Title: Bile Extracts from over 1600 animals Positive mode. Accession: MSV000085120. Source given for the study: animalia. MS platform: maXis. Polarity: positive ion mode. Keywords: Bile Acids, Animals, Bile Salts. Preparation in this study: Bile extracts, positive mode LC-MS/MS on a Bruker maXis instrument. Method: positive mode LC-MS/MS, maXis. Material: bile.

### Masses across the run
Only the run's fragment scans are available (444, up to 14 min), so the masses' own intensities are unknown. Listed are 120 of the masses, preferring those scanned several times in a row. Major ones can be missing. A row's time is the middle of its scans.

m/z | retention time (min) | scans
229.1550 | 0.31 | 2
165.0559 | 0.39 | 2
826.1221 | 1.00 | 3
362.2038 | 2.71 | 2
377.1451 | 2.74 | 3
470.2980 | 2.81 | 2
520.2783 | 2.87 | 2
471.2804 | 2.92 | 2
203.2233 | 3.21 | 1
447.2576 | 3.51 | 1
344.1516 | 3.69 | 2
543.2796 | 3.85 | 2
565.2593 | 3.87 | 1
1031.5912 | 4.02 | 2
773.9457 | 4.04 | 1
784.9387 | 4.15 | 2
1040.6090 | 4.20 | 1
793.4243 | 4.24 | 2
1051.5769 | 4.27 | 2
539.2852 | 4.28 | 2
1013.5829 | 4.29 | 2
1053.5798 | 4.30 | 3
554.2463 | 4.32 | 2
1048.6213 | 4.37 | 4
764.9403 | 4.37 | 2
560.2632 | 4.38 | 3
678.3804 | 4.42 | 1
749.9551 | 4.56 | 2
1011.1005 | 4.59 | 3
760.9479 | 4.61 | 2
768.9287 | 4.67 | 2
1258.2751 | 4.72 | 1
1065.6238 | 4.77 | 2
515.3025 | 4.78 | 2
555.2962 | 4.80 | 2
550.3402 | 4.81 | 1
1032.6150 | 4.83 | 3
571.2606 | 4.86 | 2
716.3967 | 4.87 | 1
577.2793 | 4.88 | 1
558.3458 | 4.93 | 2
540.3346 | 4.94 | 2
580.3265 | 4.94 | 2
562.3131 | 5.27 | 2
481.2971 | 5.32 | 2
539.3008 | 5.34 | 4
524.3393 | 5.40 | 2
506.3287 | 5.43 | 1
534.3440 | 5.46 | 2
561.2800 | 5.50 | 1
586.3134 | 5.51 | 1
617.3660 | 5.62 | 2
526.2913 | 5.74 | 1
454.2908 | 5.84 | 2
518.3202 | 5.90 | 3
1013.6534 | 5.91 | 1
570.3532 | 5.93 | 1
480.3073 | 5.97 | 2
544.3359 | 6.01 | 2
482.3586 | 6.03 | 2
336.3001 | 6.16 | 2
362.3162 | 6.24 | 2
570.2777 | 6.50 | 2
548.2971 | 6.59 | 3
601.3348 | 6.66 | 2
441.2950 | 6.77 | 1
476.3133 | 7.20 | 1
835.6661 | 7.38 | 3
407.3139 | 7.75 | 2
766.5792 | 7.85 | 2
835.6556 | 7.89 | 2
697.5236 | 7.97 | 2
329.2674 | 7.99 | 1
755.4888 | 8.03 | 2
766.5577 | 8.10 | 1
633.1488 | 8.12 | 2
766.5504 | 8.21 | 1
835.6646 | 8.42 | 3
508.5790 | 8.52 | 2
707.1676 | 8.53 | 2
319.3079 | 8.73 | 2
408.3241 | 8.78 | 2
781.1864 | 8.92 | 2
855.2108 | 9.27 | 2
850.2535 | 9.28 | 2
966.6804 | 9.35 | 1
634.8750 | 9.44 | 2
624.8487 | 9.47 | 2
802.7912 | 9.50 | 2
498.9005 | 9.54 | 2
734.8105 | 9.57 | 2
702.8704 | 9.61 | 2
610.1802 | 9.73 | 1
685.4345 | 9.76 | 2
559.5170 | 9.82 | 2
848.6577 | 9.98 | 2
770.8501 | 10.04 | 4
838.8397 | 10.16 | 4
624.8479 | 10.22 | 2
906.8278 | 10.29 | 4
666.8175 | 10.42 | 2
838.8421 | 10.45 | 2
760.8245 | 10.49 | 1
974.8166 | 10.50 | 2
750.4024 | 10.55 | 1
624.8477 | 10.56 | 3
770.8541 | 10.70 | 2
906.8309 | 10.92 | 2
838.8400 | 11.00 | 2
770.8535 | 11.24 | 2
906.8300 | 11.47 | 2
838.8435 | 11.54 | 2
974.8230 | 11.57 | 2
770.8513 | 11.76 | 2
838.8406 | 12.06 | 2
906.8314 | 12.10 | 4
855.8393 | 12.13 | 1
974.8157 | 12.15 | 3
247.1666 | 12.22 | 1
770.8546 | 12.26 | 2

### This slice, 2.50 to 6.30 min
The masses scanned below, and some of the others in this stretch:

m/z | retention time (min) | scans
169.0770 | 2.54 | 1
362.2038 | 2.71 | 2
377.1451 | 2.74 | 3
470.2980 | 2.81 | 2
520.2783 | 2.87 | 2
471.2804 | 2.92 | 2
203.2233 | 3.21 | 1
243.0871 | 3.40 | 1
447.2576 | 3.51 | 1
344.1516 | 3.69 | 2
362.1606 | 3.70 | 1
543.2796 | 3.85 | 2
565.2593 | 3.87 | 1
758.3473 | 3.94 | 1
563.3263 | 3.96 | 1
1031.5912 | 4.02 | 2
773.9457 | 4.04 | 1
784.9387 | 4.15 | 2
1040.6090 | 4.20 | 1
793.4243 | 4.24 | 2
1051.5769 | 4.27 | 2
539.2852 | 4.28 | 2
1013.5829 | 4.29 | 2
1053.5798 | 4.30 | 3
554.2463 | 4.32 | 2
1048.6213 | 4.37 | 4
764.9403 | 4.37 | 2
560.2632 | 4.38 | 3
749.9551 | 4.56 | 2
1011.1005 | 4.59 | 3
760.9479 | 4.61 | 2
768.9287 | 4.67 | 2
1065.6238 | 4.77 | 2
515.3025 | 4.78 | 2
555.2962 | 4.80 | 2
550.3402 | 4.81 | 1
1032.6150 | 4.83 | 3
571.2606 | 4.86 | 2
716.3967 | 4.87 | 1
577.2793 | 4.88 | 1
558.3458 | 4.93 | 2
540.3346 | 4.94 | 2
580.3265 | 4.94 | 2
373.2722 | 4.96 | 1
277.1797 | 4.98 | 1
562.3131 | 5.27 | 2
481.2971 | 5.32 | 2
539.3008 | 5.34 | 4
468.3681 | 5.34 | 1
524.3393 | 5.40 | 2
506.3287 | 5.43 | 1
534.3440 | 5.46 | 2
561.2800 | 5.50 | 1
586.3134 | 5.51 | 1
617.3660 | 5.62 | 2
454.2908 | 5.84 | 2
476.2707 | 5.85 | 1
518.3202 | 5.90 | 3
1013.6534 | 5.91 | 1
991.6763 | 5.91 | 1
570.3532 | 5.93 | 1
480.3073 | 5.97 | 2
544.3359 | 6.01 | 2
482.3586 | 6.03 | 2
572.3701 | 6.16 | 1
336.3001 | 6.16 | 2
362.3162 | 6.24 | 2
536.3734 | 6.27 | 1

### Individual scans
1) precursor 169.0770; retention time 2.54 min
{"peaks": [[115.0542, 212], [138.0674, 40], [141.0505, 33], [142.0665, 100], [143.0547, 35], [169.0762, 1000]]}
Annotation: Ion C11H9N2+, likely [M+H]+ of C11H8N2; structure open. Class: Indoles and derivatives.
Chance of each structure for C11H8N2 [M+H]+: Norharman, c1ccc2c(c1)[nH]c1cnccc12: 32%; Carboline, c1ccc2c(c1)[nH]c1ncccc12: 12%; something else: 56%
Assigned peaks: 115.0542: C9H7+; 169.0762: precursor

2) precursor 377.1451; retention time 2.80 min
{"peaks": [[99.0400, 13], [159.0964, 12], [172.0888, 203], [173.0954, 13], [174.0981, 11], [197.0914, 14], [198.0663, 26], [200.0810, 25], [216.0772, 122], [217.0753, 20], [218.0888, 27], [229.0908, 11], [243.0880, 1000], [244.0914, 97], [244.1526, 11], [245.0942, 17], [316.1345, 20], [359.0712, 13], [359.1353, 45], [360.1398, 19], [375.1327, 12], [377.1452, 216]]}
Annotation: Tentative: Riboflavin (C17H20N4O6, [M+H]+), Cc1cc2nc3c(=O)[nH]c(=O)nc-3n(CC(O)C(O)C(O)CO)c2cc1C, or a close isomer.
Assigned peaks: 198.0663: C11H8N3O+; 200.0810: C11H10N3O+; 243.0880: C12H11N4O2+; 359.1353: C17H19N4O5+; 377.1452: precursor

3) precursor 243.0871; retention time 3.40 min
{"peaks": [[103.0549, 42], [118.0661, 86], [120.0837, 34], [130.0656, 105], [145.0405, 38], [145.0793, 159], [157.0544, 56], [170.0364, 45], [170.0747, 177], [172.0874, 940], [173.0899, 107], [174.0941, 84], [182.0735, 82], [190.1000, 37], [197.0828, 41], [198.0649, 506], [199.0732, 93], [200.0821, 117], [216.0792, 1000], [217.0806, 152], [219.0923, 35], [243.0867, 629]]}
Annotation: [M+H]+, C12H10N4O2, Cc1cc2nc3[nH]c(=O)[nH]c(=O)c3nc2cc1C, lumichrome [level 2].
Assigned peaks: 103.0549: C8H7+; 118.0661: C8H8N+; 130.0656: C9H8N+; 172.0874: C10H10N3+; 197.0828: C11H9N4+; 198.0649: C11H8N3O+; 200.0821: C11H10N3O+; 243.0867: precursor

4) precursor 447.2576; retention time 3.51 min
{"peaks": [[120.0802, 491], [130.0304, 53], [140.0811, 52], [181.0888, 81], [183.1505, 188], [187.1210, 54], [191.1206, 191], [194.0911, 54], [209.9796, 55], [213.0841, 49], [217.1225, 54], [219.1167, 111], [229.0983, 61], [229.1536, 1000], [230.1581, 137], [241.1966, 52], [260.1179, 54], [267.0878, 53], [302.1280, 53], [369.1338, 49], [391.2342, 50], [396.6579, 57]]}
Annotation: Tentative composition C23H35N4O5+.
Assigned peaks: 120.0802: C8H10N+; 140.0811: C6H10N3O+; 194.0911: C9H12N3O2+; 217.1225: C14H17O2+; 219.1167: C17H15+; 229.0983: C13H13N2O2+; 229.1536: C11H21N2O3+; 241.1966: C18H25+; 391.2342: C20H31N4O4+

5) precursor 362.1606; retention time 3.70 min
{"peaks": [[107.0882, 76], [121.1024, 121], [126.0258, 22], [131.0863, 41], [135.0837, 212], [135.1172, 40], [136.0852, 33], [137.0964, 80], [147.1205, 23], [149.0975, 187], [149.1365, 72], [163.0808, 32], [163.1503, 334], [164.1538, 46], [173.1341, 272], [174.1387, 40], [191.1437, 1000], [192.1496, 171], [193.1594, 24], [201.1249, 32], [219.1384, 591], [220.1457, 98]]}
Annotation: Tentative composition C16H28NO6S+.
Assigned peaks: 131.0863: C10H11+; 135.0837: C6H15OS+; 135.1172: C10H15+; 137.0964: C9H13O+; 173.1341: C10H21S+; 191.1437: C13H19O+; 219.1384: C14H19O2+

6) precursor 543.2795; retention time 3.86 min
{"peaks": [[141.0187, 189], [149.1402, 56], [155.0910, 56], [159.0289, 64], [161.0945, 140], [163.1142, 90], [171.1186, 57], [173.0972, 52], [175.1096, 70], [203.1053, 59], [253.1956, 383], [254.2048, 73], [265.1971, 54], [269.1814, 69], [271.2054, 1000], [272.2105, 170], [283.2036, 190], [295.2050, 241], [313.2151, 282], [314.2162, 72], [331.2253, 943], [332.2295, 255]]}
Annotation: Ion C27H43O11+, likely [M+H]+ of C27H42O11; structure open. Class: Steroids and steroid derivatives.
Chance of each structure for C27H42O11 [M+H]+: CC12CCC(OC3OC(C(=O)O)C(O)C(O)C3O)CC1CCC1C2C(=O)CC2(C)C1CCC2(O)C(O)CO: 16%; Cortolone-3-glucuronide, CC12CC(OC3OC(C(=O)O)C(O)C(O)C3O)CCC1CCC1C2C(=O)CC2(C)C1CCC2(O)C(O)CO: 7%; CC12CCC(O)CC1CCC1C2C(O)CC2(C)C1CCC2(O)C(=O)COC1OC(C(=O)O)C(O)C(O)C1O: 4%; something else: 73%
Assigned peaks: 141.0187: C6H5O4+; 159.0289: C6H7O5+; 161.0945: C11H13O+; 173.0972: C12H13O+; 203.1053: C13H15O2+; 253.1956: C19H25+; 271.2054: C19H27O+; 283.2036: C20H27O+; 295.2050: C21H27O+; 313.2151: C21H29O2+; 331.2253: C21H31O3+

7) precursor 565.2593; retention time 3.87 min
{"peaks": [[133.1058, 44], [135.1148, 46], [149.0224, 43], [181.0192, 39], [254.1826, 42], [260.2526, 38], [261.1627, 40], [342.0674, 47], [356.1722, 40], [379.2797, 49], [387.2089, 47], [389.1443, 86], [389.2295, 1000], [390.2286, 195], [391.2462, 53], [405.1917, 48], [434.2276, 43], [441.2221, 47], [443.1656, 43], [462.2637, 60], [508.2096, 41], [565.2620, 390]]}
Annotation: Comes out with scan 6, and together they fit one molecule, C27H42O11, as [M+H]+ there and [M+Na]+ here. That would make the ion C27H42NaO11+.
Chance of each structure for C27H42O11 [M+Na]+: Cortolone-3-glucuronide, CC12CC(OC3OC(C(=O)O)C(O)C(O)C3O)CCC1CCC1C2C(=O)CC2(C)C1CCC2(O)C(O)CO: 21%; CC12CCC(O)CC1CCC1C2C(O)CC2(C)C1CCC2(O)C(=O)COC1OC(C(=O)O)C(O)C(O)C1O: 11%; CC12CCC(OC3OC(C(=O)O)C(O)C(O)C3O)CC1CCC1C2C(O)CC2(C)C1CCC2(O)C(=O)CO: 8%; CC12CC(=O)C(OC3OC(C(=O)O)C(O)C(O)C3O)CC1CCC1C2C(O)CC2(C)C1CCC2(O)CCO: 5%; something else: 55%
Assigned peaks: 149.0224: C8H5O3+; 389.2295: C21H34NaO5+; 405.1917: C22H29O7+; 441.2221: C24H34NaO6+; 565.2620: precursor

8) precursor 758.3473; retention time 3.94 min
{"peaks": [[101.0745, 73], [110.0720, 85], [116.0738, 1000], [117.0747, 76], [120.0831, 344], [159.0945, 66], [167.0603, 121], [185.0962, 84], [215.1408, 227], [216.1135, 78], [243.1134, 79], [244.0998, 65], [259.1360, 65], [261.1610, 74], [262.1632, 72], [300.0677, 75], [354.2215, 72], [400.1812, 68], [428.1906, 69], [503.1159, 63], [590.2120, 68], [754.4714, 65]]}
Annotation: Level 4: C40H48FN7O5S | [M+H]+.
Assigned peaks: 159.0945: C7H15N2S+; 215.1408: C8H16FN6+

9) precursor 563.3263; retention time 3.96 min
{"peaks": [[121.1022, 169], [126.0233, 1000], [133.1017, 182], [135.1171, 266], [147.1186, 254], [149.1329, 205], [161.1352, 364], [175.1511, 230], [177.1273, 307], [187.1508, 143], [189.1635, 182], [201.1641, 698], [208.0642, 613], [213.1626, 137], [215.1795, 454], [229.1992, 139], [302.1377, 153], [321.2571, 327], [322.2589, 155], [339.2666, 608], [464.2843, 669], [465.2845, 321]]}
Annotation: Low-mass fragments fit 149.1329 C11H17+, 135.1171 C10H15+, 133.1017 C10H13+, 121.1022 C9H13+.

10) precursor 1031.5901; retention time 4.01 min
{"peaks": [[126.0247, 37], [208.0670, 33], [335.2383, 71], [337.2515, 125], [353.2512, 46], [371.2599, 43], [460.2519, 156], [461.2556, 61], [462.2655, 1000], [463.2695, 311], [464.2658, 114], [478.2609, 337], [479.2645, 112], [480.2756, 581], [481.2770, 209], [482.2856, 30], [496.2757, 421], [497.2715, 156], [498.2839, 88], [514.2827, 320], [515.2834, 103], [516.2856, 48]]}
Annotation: Ion formula C52H91N2O14S2+; adduct and structure open. Class: Steroids and steroid derivatives.

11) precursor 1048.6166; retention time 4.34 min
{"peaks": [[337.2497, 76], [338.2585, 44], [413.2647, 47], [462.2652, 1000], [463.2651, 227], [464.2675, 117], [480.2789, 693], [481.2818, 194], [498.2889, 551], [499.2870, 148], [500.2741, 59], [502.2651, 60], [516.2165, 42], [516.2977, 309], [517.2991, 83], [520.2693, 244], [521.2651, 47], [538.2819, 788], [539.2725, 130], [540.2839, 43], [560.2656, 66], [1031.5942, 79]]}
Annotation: Ion formula C52H94N3O14S2+; adduct and structure open. This ion alone may not settle the call.
Assigned peaks: 338.2585: C22H32N3+; 1031.5942: C52H91N2O14S2+

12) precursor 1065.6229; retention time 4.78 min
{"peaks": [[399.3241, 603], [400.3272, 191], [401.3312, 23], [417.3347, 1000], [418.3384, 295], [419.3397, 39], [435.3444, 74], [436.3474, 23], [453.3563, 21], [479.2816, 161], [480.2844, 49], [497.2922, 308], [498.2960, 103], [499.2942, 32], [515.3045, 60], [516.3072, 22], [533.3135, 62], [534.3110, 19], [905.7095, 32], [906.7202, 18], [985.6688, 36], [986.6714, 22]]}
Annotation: Ion formula C54H97O16S2+; adduct and structure open. Class: Steroids and steroid derivatives.
Chance of each structure for C27H48O8S [2M+H]+: 5b-Cyprinol sulfate, CC(CCCC(CO)COS(=O)(=O)O)C1CCC2C3C(O)CC4CC(O)CCC4(C)C3CC(O)C12C: 24%; CC(CCCC(CO)COS(=O)(=O)O)C1CCC2C3C(O)CC4CC(O)CCC4(C)C3C(O)CC12C: 7%; CC(CCCC(C)(O)COS(=O)(=O)O)C1CCC2C3C(O)CC4CC(O)CCC4(C)C3CC(O)C12C: 3%; something else: 66%
Assigned peaks: 399.3241: C27H43O2+; 417.3347: C27H45O3+; 435.3444: C27H47O4+

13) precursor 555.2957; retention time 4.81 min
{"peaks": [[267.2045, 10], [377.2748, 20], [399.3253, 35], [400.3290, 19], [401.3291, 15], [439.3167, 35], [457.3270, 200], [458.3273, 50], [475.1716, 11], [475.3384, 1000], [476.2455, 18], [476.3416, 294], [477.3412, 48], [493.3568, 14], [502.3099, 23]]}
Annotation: Ion C27H48NaO8S+, likely [M+Na]+ of C27H48O8S; structure open. Class: Steroids and steroid derivatives.
Assigned peaks: 457.3270: C27H46NaO4+; 475.3384: C27H48NaO5+

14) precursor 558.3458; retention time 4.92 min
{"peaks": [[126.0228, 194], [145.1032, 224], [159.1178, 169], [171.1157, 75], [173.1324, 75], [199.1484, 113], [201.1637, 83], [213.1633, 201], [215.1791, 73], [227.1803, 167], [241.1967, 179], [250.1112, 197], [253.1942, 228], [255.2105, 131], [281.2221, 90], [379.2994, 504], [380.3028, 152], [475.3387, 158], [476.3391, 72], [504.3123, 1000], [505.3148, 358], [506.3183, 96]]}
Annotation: Level 3: related to the [M+H]+ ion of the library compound, CC(CCC(=O)NCCS(=O)(=O)O)C1C(O)CC2C3C(O)CC4CC(O)CCC4(C)C3CCC21C, with +C3H6 (+42.0470 Da). So [M+H]+ of C29H51NO7S. Treat the relationship as a lead only.
Assigned peaks: 126.0228: C2H8NO3S+; 145.1032: C8H17S+; 159.1178: C12H15+; 171.1157: C13H15+; 173.1324: C13H17+; 199.1484: C15H19+; 201.1637: C15H21+; 213.1633: C16H21+; 215.1791: C16H23+; 227.1803: C17H23+; 250.1112: C10H20NO4S+; 253.1942: C19H25+; 255.2105: C19H27+; 504.3123: C29H46NO4S+

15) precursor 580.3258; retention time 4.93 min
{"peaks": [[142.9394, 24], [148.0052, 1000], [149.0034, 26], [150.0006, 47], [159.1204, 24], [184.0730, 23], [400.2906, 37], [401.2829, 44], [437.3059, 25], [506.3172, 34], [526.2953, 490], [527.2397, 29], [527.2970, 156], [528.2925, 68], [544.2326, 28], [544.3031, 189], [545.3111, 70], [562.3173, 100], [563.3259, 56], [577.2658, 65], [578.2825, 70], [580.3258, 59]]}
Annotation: Appears at about the same time as scan 14, and the two masses fit one molecule, C29H51NO7S, as [M+H]+ there and [M+Na]+ here. That would make the ion C29H51NNaO7S+.
Assigned peaks: 148.0052: C4H6NO3S+; 149.0034: C6H6NaOS+; 159.1204: C9H19S+; 506.3172: C25H48NO7S+; 528.2925: C25H47NNaO7S+; 562.3173: C29H49NNaO6S+; 580.3258: precursor

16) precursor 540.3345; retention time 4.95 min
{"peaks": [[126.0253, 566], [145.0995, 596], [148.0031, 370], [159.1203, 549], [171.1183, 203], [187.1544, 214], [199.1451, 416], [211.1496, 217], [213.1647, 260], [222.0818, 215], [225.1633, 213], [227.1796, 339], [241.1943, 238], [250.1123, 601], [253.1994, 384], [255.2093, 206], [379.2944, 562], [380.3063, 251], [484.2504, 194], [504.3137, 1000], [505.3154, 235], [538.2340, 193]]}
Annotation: Elutes with scan 14, and together they fit one molecule, C29H51NO7S, as [M+H]+ there and [M+H-H2O]+ here. That would make the ion C29H50NO6S+.
Chance of each structure for C29H51NO7S [M+H-H2O]+: CC(CCCC(C)C1CCC2C3C(O)CC4CC(O)CCC4(C)C3CC(O)C12C)C(=O)NCCS(=O)(=O)O: 26%; something else: 74%
Assigned peaks: 159.1203: C9H19S+; 211.1496: C13H23S+; 213.1647: C16H21+; 225.1633: C17H21+; 227.1796: C17H23+; 241.1943: C18H25+; 250.1123: C10H20NO4S+; 253.1994: C16H29S+; 255.2093: C19H27+; 504.3137: C29H46NO4S+

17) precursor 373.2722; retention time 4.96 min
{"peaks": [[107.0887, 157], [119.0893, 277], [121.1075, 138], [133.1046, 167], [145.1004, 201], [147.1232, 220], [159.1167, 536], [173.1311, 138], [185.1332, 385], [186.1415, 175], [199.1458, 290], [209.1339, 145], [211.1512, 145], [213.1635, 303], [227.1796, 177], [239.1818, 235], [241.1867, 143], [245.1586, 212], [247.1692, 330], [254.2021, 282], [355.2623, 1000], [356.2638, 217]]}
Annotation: Ion formula C24H37O3+; adduct and structure open. Class: Steroids and steroid derivatives.
Assigned peaks: 145.1004: C11H13+; 159.1167: C12H15+; 173.1311: C13H17+; 185.1332: C14H17+; 213.1635: C16H21+; 227.1796: C17H23+; 247.1692: C16H23O2+; 355.2623: C24H35O2+

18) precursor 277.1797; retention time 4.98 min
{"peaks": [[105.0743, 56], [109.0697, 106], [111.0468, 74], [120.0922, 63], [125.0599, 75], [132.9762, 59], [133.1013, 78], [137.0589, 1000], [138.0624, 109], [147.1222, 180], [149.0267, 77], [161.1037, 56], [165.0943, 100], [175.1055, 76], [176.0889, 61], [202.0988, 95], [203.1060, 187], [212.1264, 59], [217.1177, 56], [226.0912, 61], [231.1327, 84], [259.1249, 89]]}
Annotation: Tentatively shogaol, CCCCCC=CC(=O)CCc1ccc(O)c(OC)c1 or a related isomer (C17H24O3, [M+H]+).
Chance of each structure for C17H24O3 [M+H]+: shogaol, CCCCCC=CC(=O)CCc1ccc(O)c(OC)c1: 10%; 1-(3-hydroxy-4-methoxyphenyl)dec-3-en-5-one, CCCCCC(=O)C=CCCc1ccc(OC)c(O)c1: 6%; something else: 84%
Assigned peaks: 125.0599: C7H9O2+; 133.1013: C10H13+; 137.0589: C8H9O2+; 203.1060: C13H15O2+

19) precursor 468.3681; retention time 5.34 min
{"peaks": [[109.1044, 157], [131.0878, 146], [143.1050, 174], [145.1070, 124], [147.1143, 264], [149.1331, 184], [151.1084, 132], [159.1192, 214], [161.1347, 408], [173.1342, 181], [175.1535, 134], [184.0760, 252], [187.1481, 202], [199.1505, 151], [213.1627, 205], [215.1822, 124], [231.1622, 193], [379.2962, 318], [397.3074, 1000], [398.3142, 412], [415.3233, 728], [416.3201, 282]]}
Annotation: Ion formula C27H50NO5+; adduct and structure open. Class: Steroids and steroid derivatives.
Assigned peaks: 149.1331: C11H17+; 184.0760: C12H10NO+; 187.1481: C14H19+; 213.1627: C16H21+; 379.2962: C27H39O+; 397.3074: C27H41O2+; 415.3233: C27H43O3+

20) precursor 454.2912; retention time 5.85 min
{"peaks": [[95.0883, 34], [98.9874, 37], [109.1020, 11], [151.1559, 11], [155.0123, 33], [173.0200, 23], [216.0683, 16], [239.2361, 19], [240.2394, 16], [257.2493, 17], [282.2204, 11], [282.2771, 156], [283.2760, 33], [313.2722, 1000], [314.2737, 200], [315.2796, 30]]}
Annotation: Lipid: LPE 16:0 (C21H44NO7P, [M+H]+). The spectrum gives chain length, not branching or attachment site.
Assigned peaks: 282.2771: C18H36NO+; 313.2722: C19H37O3+

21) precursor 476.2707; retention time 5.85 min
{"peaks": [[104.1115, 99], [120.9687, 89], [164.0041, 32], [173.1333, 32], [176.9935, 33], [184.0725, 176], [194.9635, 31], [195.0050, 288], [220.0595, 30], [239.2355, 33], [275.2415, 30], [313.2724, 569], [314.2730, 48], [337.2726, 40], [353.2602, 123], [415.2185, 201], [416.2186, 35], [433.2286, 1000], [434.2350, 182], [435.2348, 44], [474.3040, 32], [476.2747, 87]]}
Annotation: Appears at about the same time as scan 20, and the two masses fit one molecule, C21H44NO7P, as [M+H]+ there and [M+Na]+ here. [M+Na]+ of C21H44NO7P. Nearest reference: LPE 16:0; the fit is partial. Class: lysophosphatidylethanolamine.
Assigned peaks: 120.9687: C2H2O4P+; 313.2724: C19H37O3+; 415.2185: C19H37NaO6P+; 433.2286: C19H39NaO7P+; 476.2747: precursor

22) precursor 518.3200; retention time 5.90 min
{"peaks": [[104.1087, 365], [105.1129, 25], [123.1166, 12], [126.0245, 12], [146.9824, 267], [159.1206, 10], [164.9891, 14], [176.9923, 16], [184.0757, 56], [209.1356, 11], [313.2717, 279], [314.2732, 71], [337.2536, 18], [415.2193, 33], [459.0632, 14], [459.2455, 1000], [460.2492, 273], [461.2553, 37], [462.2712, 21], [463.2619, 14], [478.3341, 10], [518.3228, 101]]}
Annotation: [M+Na]+ of LPC 16:0, C24H50NO7P.
Assigned peaks: 146.9824: C2H5NaO4P+; 184.0757: C12H10NO+; 313.2717: C19H37O3+; 459.2455: C21H41NaO7P+; 518.3228: precursor

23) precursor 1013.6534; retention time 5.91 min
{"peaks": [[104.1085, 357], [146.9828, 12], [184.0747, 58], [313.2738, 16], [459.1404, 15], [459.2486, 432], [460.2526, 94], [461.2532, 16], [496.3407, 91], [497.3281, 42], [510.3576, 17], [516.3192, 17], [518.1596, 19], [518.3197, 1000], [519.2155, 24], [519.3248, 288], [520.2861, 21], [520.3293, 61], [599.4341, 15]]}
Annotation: Comes out with scan 22, and the two masses fit one molecule, C24H50NO7P, as [M+Na]+ there and [2M+Na]+ here. The ion is then C48H100N2NaO14P2+.
Assigned peaks: 184.0747: C12H10NO+

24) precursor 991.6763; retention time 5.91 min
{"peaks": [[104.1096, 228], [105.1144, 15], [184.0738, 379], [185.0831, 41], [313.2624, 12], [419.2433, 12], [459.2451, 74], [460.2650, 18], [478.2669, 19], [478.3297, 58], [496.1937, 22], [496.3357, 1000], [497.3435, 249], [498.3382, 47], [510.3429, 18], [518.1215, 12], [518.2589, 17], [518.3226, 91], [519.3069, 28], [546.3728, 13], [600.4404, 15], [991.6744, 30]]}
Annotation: Elutes with scan 22, and the two masses fit one molecule, C24H50NO7P, as [M+Na]+ there and [2M+H]+ here. That would make the ion C48H101N2O14P2+.

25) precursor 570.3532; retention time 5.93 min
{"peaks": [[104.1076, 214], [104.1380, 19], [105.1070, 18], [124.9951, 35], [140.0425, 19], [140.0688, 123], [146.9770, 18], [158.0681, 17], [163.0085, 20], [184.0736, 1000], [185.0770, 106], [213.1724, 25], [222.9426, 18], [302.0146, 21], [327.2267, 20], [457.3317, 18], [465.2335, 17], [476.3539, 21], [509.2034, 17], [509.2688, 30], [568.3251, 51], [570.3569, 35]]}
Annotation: [M+H]+ of LPC 22:5, C30H52NO7P (rule-based lipid annotation).
Assigned peaks: 104.1076: C5H14NO+; 184.0736: C5H15NO4P+; 570.3569: precursor

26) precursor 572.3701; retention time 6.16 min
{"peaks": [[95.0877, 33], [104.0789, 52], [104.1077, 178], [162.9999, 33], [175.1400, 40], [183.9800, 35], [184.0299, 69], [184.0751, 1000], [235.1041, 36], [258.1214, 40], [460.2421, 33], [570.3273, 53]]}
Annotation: Lipid: LPC 22:4 (C30H54NO7P, [M+H]+).
Assigned peaks: 104.1077: C5H14NO+; 184.0751: C12H10NO+

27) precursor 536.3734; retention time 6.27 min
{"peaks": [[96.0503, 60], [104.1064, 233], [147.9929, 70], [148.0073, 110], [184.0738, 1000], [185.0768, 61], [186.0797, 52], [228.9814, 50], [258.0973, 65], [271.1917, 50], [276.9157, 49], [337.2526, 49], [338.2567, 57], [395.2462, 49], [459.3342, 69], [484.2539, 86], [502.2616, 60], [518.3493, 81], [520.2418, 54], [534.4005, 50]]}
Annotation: Fragments are those of a lysophosphatidylcholine. Mass fits LPC 19:1, C27H54NO7P, as [M+H]+.
Assigned peaks: 104.1064: C5H14NO+; 184.0738: C5H15NO4P+; 271.1917: C15H27O4+

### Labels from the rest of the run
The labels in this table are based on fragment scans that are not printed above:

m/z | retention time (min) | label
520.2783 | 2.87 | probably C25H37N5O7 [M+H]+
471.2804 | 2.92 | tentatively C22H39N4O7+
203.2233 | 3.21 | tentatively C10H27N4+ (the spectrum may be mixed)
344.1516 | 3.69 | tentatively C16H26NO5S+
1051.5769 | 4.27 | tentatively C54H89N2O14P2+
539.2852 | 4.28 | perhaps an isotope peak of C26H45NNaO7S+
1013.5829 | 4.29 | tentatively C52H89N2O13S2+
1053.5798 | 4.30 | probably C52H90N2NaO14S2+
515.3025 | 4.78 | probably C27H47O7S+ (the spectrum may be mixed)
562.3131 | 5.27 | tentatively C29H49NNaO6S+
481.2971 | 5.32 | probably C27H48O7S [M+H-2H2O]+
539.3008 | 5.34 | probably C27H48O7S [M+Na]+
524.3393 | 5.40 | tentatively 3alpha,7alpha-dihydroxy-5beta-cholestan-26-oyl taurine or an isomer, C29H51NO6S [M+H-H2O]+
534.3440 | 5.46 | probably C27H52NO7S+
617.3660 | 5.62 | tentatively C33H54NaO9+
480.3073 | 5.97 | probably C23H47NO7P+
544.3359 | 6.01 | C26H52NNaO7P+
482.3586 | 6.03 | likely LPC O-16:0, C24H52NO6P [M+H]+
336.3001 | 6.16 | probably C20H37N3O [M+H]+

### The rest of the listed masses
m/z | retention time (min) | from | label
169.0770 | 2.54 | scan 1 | probably C11H8N2 [M+H]+
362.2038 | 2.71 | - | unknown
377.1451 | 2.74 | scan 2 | tentatively Riboflavin or an isomer, C17H20N4O6 [M+H]+
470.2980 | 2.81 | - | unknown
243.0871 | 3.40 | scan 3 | putatively lumichrome, C12H10N4O2 [M+H]+
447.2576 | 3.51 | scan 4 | tentatively C23H35N4O5+
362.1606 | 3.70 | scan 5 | tentatively C16H28NO6S+
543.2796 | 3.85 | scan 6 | probably C27H42O11 [M+H]+
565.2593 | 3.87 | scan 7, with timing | probably [M+Na]+ of the molecule that gives 543.2796 (C27H42O11)
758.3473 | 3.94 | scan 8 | probably C40H48FN7O5S [M+H]+
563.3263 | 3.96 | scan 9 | unknown
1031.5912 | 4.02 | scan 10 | C52H91N2O14S2+
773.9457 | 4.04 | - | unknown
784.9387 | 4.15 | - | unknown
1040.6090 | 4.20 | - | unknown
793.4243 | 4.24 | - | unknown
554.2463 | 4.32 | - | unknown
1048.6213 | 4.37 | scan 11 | probably C52H94N3O14S2+
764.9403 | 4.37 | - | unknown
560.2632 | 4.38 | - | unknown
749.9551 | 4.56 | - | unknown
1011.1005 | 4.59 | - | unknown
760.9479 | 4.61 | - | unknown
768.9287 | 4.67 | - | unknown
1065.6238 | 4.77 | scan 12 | C54H97O16S2+
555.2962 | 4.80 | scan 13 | probably C27H48O8S [M+Na]+
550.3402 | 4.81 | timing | probably [M+NH4]+ of the molecule that gives 555.2962 (C27H48O8S)
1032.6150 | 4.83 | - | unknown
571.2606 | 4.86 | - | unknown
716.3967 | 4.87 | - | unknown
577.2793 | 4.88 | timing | probably [M+2Na-H]+ of the molecule that gives 555.2962 (C27H48O8S)
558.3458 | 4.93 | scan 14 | probably C29H51NO7S [M+H]+
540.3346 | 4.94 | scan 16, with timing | probably [M+H-H2O]+ of the molecule that gives 558.3458 (C29H51NO7S)
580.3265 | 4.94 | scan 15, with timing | probably [M+Na]+ of the molecule that gives 558.3458 (C29H51NO7S)
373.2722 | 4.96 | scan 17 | C24H37O3+
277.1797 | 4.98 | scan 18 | tentatively shogaol or an isomer, C17H24O3 [M+H]+
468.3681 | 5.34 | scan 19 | C27H50NO5+
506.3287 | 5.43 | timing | probably [M+H-2H2O]+ of the molecule that gives 524.3393 (C29H51NO6S)
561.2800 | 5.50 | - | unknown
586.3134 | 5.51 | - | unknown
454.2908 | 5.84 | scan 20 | LPE 16:0, C21H44NO7P [M+H]+
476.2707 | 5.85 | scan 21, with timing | probably [M+Na]+ of the molecule that gives 454.2908 (LPE 16:0)
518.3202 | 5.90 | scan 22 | LPC 16:0, C24H50NO7P [M+Na]+
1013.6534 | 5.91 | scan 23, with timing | probably [2M+Na]+ of the molecule that gives 518.3202 (LPC 16:0)
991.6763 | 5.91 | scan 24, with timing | probably [2M+H]+ of the molecule that gives 518.3202 (LPC 16:0)
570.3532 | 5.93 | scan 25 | LPC 22:5, C30H52NO7P [M+H]+
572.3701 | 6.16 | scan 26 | LPC 22:4, C30H54NO7P [M+H]+
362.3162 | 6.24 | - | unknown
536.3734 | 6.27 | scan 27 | LPC 19:1, C27H54NO7P [M+H]+

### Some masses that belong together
- At 3.85 min, 2 masses probably come from one molecule, C27H42O11: 543.2796 [M+H]+ and 565.2593 [M+Na]+.
- At 4.80 min, 3 masses probably come from one molecule, C27H48O8S: 555.2962 [M+Na]+, 550.3402 [M+NH4]+ and 577.2793 [M+2Na-H]+.
- At 4.93 min, 3 masses probably come from one molecule, C29H51NO7S: 558.3458 [M+H]+, 580.3265 [M+Na]+ and 540.3346 [M+H-H2O]+.
- At 5.40 min, 2 masses probably come from one molecule, tentatively 3alpha,7alpha-dihydroxy-5beta-cholestan-26-oyl taurine or an isomer (C29H51NO6S): 524.3393 [M+H-H2O]+ and 506.3287 [M+H-2H2O]+.
- At 5.84 min, 2 masses probably come from one molecule, LPE 16:0 (C21H44NO7P): 454.2908 [M+H]+ and 476.2707 [M+Na]+.
- At 5.90 min, 3 masses probably come from one molecule, LPC 16:0 (C24H50NO7P): 518.3202 [M+Na]+, 991.6763 [2M+H]+ and 1013.6534 [2M+Na]+.